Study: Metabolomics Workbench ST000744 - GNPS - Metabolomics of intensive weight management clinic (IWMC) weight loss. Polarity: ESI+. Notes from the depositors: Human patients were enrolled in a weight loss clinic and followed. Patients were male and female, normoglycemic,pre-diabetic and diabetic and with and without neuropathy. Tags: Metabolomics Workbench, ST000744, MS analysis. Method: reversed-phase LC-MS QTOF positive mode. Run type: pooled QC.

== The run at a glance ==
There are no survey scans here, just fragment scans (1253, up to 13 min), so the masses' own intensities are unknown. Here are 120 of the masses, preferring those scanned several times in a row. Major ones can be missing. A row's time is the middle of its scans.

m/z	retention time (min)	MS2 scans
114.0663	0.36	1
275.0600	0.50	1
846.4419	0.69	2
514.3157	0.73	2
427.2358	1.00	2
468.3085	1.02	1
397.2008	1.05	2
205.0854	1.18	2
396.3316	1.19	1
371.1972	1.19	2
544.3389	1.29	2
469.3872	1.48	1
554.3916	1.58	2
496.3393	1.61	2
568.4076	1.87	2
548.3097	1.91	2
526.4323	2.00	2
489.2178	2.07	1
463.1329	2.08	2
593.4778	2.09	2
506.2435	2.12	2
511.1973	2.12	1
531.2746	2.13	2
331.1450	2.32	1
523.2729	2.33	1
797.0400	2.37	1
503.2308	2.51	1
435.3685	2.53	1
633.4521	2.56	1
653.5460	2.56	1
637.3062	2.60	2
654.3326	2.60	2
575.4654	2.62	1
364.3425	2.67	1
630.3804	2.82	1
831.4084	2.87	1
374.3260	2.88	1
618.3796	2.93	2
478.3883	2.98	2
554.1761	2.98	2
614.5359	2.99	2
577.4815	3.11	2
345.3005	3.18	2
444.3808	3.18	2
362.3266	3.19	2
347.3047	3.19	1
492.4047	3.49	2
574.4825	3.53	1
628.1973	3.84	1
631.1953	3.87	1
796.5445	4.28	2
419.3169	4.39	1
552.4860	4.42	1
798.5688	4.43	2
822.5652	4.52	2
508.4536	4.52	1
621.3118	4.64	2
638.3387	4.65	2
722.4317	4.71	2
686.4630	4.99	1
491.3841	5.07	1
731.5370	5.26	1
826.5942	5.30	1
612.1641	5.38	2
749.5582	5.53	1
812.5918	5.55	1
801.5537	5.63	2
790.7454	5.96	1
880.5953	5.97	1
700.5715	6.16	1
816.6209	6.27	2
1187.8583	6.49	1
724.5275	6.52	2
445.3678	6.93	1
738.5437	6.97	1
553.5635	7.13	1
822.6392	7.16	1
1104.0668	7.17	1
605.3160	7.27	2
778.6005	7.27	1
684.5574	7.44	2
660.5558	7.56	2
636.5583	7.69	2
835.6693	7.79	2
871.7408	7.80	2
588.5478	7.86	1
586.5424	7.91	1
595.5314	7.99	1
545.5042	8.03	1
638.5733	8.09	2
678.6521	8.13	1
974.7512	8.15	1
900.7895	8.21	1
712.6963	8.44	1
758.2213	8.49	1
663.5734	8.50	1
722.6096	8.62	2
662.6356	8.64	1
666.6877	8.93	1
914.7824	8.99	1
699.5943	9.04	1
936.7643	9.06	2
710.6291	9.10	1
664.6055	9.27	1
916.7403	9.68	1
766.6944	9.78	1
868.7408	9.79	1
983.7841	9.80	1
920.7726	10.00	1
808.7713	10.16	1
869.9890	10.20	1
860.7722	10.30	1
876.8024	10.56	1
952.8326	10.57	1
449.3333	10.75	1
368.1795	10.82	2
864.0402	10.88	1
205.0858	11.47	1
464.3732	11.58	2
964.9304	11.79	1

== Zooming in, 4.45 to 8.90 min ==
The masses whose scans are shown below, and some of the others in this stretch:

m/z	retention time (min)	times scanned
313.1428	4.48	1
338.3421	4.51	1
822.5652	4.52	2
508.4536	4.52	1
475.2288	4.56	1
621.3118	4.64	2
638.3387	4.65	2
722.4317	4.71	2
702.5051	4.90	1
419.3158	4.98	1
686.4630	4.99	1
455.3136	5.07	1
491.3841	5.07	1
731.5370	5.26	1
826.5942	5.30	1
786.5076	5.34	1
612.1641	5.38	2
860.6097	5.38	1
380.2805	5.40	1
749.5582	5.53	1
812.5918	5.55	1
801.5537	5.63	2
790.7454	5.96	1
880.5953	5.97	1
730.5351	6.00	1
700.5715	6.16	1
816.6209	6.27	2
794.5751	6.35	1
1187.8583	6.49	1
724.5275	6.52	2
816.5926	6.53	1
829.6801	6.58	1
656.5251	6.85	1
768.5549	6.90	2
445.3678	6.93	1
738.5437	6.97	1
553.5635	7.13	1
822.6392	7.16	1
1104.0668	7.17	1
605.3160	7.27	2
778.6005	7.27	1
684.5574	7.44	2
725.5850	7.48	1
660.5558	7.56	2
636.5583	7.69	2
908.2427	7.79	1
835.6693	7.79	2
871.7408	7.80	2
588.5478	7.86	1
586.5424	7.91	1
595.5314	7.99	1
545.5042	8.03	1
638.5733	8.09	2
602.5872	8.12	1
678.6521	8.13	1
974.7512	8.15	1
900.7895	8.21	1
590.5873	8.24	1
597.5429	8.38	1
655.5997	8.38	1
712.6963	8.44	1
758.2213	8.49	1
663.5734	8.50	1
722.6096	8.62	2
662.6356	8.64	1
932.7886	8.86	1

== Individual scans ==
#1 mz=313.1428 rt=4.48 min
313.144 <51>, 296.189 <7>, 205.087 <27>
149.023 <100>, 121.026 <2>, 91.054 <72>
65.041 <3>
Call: Likely Benzyl butyl phthalate, CCCCOC(=O)c1ccccc1C(=O)OCc1ccccc1 or a close isomer (C19H20O4, [M+H]+). (p = 0.81). Likely class: Benzene and substituted derivatives.
Peak assignments:
- 313.144 = precursor
- 205.087 = C12H13O3+
- 149.023 = C8H5O3+
- 91.054 = C7H7+
Ranked candidates for C19H20O4 [M+H]+:
- Benzyl butyl phthalate, CCCCOC(=O)c1ccccc1C(=O)OCc1ccccc1 0.45
- other 0.55

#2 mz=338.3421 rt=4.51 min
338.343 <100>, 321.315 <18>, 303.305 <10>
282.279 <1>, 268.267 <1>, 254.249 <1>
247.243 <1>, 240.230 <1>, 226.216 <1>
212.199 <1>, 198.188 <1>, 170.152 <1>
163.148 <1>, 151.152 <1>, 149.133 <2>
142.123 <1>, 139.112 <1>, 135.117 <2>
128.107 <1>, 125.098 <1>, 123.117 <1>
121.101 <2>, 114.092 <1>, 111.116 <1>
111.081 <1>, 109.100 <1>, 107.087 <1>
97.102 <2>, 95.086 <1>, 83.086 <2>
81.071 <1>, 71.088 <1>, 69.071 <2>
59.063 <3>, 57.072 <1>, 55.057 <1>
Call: Composition C22H44NO+; not identified further. (p = 1.00). Likely class: Fatty Acyls.
Peak assignments:
- 338.343 = precursor
- 321.315 = C22H41O+
- 303.305 = C22H39+
- 254.249 = C16H32NO+
- 226.216 = C14H28NO+
- 212.199 = C13H26NO+
- 163.148 = C12H19+
- 142.123 = C8H16NO+
- 139.112 = C9H15O+
- 135.117 = C10H15+
- 128.107 = C7H14NO+
- 123.117 = C9H15+
- 121.101 = C9H13+
- 114.092 = C6H12NO+
- 111.116 = C8H15+
- 111.081 = C7H11O+
- 109.100 = C8H13+
- 95.086 = C7H11+
- 83.086 = C6H11+
- 81.071 = C6H9+

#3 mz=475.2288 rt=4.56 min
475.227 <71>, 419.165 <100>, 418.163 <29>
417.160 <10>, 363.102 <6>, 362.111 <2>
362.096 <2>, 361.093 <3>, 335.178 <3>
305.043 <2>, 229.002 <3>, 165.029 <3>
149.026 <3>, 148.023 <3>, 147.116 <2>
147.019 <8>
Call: Candidate ion formulas, none certain: C21H35N2O10+, score 0.11. Precursor loses C4H8 to 419.165.

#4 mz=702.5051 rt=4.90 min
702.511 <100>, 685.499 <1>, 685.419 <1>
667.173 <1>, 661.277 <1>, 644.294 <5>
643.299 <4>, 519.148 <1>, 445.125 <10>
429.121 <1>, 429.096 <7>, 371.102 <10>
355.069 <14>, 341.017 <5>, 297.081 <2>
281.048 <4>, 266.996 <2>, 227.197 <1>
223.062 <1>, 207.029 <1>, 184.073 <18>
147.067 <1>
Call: [M+H]+ of PC 30:2, C38H72NO8P (rule-based lipid annotation). Only the total of carbons and double bonds is known.
Peak assignments:
- 702.511 = precursor
- 207.029 = C10H7O5+
- 184.073 = C5H15NO4P+

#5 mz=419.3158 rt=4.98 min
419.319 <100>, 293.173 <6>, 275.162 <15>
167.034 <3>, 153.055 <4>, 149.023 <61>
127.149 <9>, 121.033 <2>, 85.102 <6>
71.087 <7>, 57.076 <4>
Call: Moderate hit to Bis(3,5,5-trimethylhexyl) phthalate, CC(CCOC(=O)c1ccccc1C(=O)OCCC(C)CC(C)(C)C)CC(C)(C)C; C26H42O4 as [M+H]+. The formula is firmer than the structure.
Peak assignments:
- 419.319 = precursor
- 293.173 = C17H25O4+
- 275.162 = C17H23O3+
- 167.034 = C8H7O4+
- 149.023 = C8H5O3+
- 85.102 = C6H13+

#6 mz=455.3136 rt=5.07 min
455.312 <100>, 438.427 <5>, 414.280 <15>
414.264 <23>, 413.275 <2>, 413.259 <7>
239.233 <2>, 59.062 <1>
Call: Composition C27H44NaO4+; not identified further. Another ion of the same compound would help confirm this.

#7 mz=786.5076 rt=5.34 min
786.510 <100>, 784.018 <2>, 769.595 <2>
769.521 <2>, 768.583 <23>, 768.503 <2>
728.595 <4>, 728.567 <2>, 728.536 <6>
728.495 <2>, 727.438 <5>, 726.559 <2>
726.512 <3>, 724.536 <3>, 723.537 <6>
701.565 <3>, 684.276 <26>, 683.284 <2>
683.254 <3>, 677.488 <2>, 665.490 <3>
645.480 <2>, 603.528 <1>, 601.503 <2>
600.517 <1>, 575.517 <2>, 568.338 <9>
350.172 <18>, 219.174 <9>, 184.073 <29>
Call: Ion formula probably C45H73NO8P+.

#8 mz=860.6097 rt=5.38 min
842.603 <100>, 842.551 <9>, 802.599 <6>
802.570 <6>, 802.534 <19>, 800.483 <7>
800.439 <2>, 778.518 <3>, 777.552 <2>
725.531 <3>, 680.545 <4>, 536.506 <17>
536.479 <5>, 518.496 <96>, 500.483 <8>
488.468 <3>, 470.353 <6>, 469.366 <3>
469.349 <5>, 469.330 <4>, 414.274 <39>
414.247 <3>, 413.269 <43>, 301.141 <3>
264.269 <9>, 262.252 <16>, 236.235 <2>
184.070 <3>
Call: C46H86NO13+; most likely C46H85NO13 as [M+H]+. No structure assigned. (p = 0.97). Likely class: Sphingolipids.
Peak assignments:
- 842.603 = C46H84NO12+
- 802.599 = C44H84NO11+
- 802.570 = C43H80NO12+
- 802.534 = C42H76NO13+
- 536.506 = C34H66NO3+
- 500.483 = C34H62NO+
- 469.349 = C34H45O+
- 469.330 = C30H45O4+
- 414.274 = C26H38O4+•
- 413.269 = C26H37O4+
- 264.269 = C18H34N+
- 262.252 = C18H32N+

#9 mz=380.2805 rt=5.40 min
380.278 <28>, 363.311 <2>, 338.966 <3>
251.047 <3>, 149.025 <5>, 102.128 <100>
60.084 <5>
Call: Candidate ion formulas, none certain: C22H38NO4+, score 0.58. If right, neutral C22H37NO4, [M+H]+. Small ions: 102.128 C6H16N+.

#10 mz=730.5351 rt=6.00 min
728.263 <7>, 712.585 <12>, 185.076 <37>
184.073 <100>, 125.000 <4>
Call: phosphatidylcholine; PC 32:2; C40H76NO8P; [M+H]+. Only the total of carbons and double bonds is known.
Peak assignments:
- 184.073 = C5H15NO4P+
- 125.000 = C2H6O4P+

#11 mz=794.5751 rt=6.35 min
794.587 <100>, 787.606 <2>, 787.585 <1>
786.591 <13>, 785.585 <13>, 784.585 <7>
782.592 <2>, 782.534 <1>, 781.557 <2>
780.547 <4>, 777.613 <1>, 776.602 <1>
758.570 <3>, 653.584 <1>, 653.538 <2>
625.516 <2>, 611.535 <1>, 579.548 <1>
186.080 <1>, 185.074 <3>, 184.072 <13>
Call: Composition C45H81NO8P+; not identified further.

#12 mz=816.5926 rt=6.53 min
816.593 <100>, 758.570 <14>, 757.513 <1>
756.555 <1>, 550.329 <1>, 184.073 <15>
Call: C48H83NO7P+; most likely C48H82NO7P as [M+H]+. No structure assigned. (p = 0.95). Likely class: Glycerophospholipids.
Peak assignments:
- 816.593 = precursor
- 757.513 = C45H74O7P+
- 550.329 = C30H49NO6P+
- 184.073 = C5H15NO4P+

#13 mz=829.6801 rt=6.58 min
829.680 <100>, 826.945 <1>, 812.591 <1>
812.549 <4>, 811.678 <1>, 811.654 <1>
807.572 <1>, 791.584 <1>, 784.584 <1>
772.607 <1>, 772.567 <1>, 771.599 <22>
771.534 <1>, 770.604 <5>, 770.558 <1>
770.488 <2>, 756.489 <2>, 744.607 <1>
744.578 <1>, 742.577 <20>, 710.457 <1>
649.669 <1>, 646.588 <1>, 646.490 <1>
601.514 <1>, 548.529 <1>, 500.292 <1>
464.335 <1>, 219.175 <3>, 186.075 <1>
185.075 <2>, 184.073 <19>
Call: Ion formula probably C47H94N2O7P+. (p = 0.85).
Peak assignments:
- 829.680 = precursor
- 771.599 = C43H84N2O7P+
- 770.604 = C44H85NO7P+
- 742.577 = C42H81NO7P+
- 219.175 = C15H23O+
- 184.073 = C5H15NO4P+

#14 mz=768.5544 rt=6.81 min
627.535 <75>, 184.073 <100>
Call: Ion formula probably C43H79NO8P+. (p = 0.68).
Peak assignments:
- 627.535 = C41H71O4+
- 184.073 = C5H15NO4P+

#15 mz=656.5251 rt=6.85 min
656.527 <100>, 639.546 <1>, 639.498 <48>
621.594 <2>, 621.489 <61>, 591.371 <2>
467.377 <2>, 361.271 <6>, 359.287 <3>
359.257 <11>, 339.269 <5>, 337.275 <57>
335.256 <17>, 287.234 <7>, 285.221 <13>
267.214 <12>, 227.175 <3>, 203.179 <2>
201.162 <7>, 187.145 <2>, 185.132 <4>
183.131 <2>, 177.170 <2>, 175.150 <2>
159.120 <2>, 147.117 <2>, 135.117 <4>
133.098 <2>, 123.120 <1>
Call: Level 3: DG 38:7 | C41H66O5 | [M+NH4]+.
Peak assignments:
- 656.527 = precursor
- 639.498 = C41H67O5+
- 621.489 = C41H65O4+
- 361.271 = C23H37O3+
- 359.257 = C23H35O3+
- 339.269 = C24H35O+
- 337.275 = C21H37O3+
- 335.256 = C21H35O3+
- 285.221 = C20H29O+
- 185.132 = C14H17+
- 135.117 = C10H15+

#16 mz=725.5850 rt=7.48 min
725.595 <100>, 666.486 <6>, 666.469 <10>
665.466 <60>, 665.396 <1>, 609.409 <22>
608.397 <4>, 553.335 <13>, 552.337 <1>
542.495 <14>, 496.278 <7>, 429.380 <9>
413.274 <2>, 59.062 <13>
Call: Ion formula probably C45H77N2O5+. Another ion of the same compound would help confirm this.

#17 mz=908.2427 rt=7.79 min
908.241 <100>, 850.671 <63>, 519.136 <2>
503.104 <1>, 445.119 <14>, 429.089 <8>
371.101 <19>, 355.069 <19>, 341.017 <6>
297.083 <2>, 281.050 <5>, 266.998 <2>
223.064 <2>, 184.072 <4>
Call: Likely siloxane background ion. A better scan would help confirm this. (p = 0.93)

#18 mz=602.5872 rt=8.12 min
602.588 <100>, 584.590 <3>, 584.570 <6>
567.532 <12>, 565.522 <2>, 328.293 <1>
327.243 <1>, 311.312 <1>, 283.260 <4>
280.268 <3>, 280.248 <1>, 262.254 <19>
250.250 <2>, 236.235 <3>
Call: Composition C40H76NO2+; not identified further. A better scan would help confirm this.

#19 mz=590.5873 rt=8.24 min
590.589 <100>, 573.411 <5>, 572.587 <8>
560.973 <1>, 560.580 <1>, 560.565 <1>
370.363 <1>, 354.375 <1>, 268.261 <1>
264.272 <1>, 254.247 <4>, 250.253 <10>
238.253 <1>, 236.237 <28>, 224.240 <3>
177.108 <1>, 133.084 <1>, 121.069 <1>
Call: Tentatively the lipid Cer 39:1;O2 (C39H77NO3, [M+H-H2O]+). A better scan would help confirm this. (p = 0.52).
Peak assignments:
- 590.589 = precursor
- 254.247 = C16H32NO+
- 250.253 = C17H32N+
- 238.253 = C16H32N+
- 236.237 = C16H30N+

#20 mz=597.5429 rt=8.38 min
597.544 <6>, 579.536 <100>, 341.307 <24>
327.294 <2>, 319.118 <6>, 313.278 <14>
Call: Ion formula probably C37H73O5+. Another ion of the same compound would help confirm this. (p = 0.76).
Peak assignments:
- 597.544 = precursor
- 579.536 = C37H71O4+

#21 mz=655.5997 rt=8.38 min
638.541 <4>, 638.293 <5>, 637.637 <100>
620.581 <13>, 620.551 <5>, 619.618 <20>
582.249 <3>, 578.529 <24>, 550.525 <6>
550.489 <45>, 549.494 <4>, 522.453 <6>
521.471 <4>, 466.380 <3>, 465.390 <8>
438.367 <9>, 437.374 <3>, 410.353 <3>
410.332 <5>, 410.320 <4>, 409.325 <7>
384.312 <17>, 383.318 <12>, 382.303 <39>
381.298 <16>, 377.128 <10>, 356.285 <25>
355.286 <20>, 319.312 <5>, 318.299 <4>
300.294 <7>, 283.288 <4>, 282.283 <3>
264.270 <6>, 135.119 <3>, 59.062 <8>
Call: Composition C39H79N2O5+; not identified further. Another ion of the same compound would help confirm this.

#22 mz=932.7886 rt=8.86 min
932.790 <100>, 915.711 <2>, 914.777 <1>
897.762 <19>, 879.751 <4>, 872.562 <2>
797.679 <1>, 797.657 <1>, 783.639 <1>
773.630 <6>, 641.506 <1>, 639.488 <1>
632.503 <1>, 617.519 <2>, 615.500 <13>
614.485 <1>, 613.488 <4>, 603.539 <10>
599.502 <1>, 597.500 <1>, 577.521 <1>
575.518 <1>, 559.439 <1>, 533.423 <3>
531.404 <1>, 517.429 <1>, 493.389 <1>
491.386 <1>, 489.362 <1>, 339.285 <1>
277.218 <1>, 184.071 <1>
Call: Composition C57H106NO8+; not identified further. (p = 1.00). Likely class: Glycerolipids.
Peak assignments:
- 932.790 = precursor
- 914.777 = C57H104NO7+
- 879.751 = C53H101NO8+•
- 773.630 = C48H85O7+
- 615.500 = C39H67O5+
- 577.521 = C37H69O4+
- 533.423 = C33H57O5+
- 531.404 = C33H55O5+
- 493.389 = C30H53O5+

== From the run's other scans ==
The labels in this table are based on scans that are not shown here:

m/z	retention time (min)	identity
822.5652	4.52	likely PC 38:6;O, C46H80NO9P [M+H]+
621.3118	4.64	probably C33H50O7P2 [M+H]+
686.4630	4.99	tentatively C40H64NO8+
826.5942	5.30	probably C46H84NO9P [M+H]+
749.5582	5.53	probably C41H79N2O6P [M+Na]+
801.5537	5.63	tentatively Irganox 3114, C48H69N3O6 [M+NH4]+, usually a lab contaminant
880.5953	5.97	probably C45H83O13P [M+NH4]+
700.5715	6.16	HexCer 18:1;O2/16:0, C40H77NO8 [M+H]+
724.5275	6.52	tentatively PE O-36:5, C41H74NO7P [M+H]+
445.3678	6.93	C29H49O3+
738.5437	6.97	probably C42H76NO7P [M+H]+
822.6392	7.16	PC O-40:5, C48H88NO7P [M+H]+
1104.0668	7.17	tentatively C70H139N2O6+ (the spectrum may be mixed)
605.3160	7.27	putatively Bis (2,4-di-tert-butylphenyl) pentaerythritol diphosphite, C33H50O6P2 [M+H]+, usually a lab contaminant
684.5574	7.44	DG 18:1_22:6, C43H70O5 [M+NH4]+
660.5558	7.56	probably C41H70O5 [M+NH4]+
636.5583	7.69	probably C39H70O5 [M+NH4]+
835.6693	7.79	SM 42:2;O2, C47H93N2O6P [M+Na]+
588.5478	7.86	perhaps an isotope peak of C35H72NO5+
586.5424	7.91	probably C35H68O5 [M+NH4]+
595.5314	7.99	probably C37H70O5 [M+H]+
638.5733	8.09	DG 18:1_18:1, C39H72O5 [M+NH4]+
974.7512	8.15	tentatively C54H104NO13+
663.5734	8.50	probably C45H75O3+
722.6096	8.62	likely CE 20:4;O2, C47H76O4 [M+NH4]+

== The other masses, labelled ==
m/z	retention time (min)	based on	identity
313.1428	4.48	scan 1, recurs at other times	likely Benzyl butyl phthalate or an isomer, C19H20O4 [M+H]+, usually a lab contaminant (perhaps background, or a peak's tail)
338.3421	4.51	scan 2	C22H44NO+
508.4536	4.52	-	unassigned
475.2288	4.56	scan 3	unassigned
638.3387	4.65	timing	probably [M+NH4]+ of the molecule that gives 621.3118 (C33H50O7P2)
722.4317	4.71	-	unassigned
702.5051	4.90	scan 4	PC 30:2, C38H72NO8P [M+H]+
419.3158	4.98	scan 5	tentatively Bis(3,5,5-trimethylhexyl) phthalate or an isomer, C26H42O4 [M+H]+, usually a lab contaminant
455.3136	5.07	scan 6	probably C27H44NaO4+
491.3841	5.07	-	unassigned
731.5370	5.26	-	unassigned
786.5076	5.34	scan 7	tentatively C45H73NO8P+
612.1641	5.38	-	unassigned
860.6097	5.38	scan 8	probably C46H85NO13 [M+H]+
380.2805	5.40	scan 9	unassigned
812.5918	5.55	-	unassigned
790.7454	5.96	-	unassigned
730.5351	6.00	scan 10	PC 32:2, C40H76NO8P [M+H]+
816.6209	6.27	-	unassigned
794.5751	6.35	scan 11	probably C45H81NO8P+
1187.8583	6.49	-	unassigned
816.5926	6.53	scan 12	probably C48H82NO7P [M+H]+
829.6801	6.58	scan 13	tentatively C47H94N2O7P+
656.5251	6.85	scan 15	DG 38:7, C41H66O5 [M+NH4]+
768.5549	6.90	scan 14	tentatively C43H79NO8P+
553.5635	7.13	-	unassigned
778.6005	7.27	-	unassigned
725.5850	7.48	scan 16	tentatively C45H77N2O5+
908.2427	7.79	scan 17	probably a siloxane background ion
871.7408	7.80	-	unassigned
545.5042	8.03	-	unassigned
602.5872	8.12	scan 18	probably C40H76NO2+
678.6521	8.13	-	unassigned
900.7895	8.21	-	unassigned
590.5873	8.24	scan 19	tentatively Cer 39:1;O2, C39H77NO3 [M+H-H2O]+
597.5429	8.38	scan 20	tentatively C37H73O5+
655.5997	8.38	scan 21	probably C39H79N2O5+
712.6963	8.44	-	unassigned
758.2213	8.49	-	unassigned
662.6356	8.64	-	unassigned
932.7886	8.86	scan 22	C57H106NO8+

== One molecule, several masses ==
- At 4.64 min, 2 masses probably come from one molecule, C33H50O7P2: 621.3118 [M+H]+ and 638.3387 [M+NH4]+.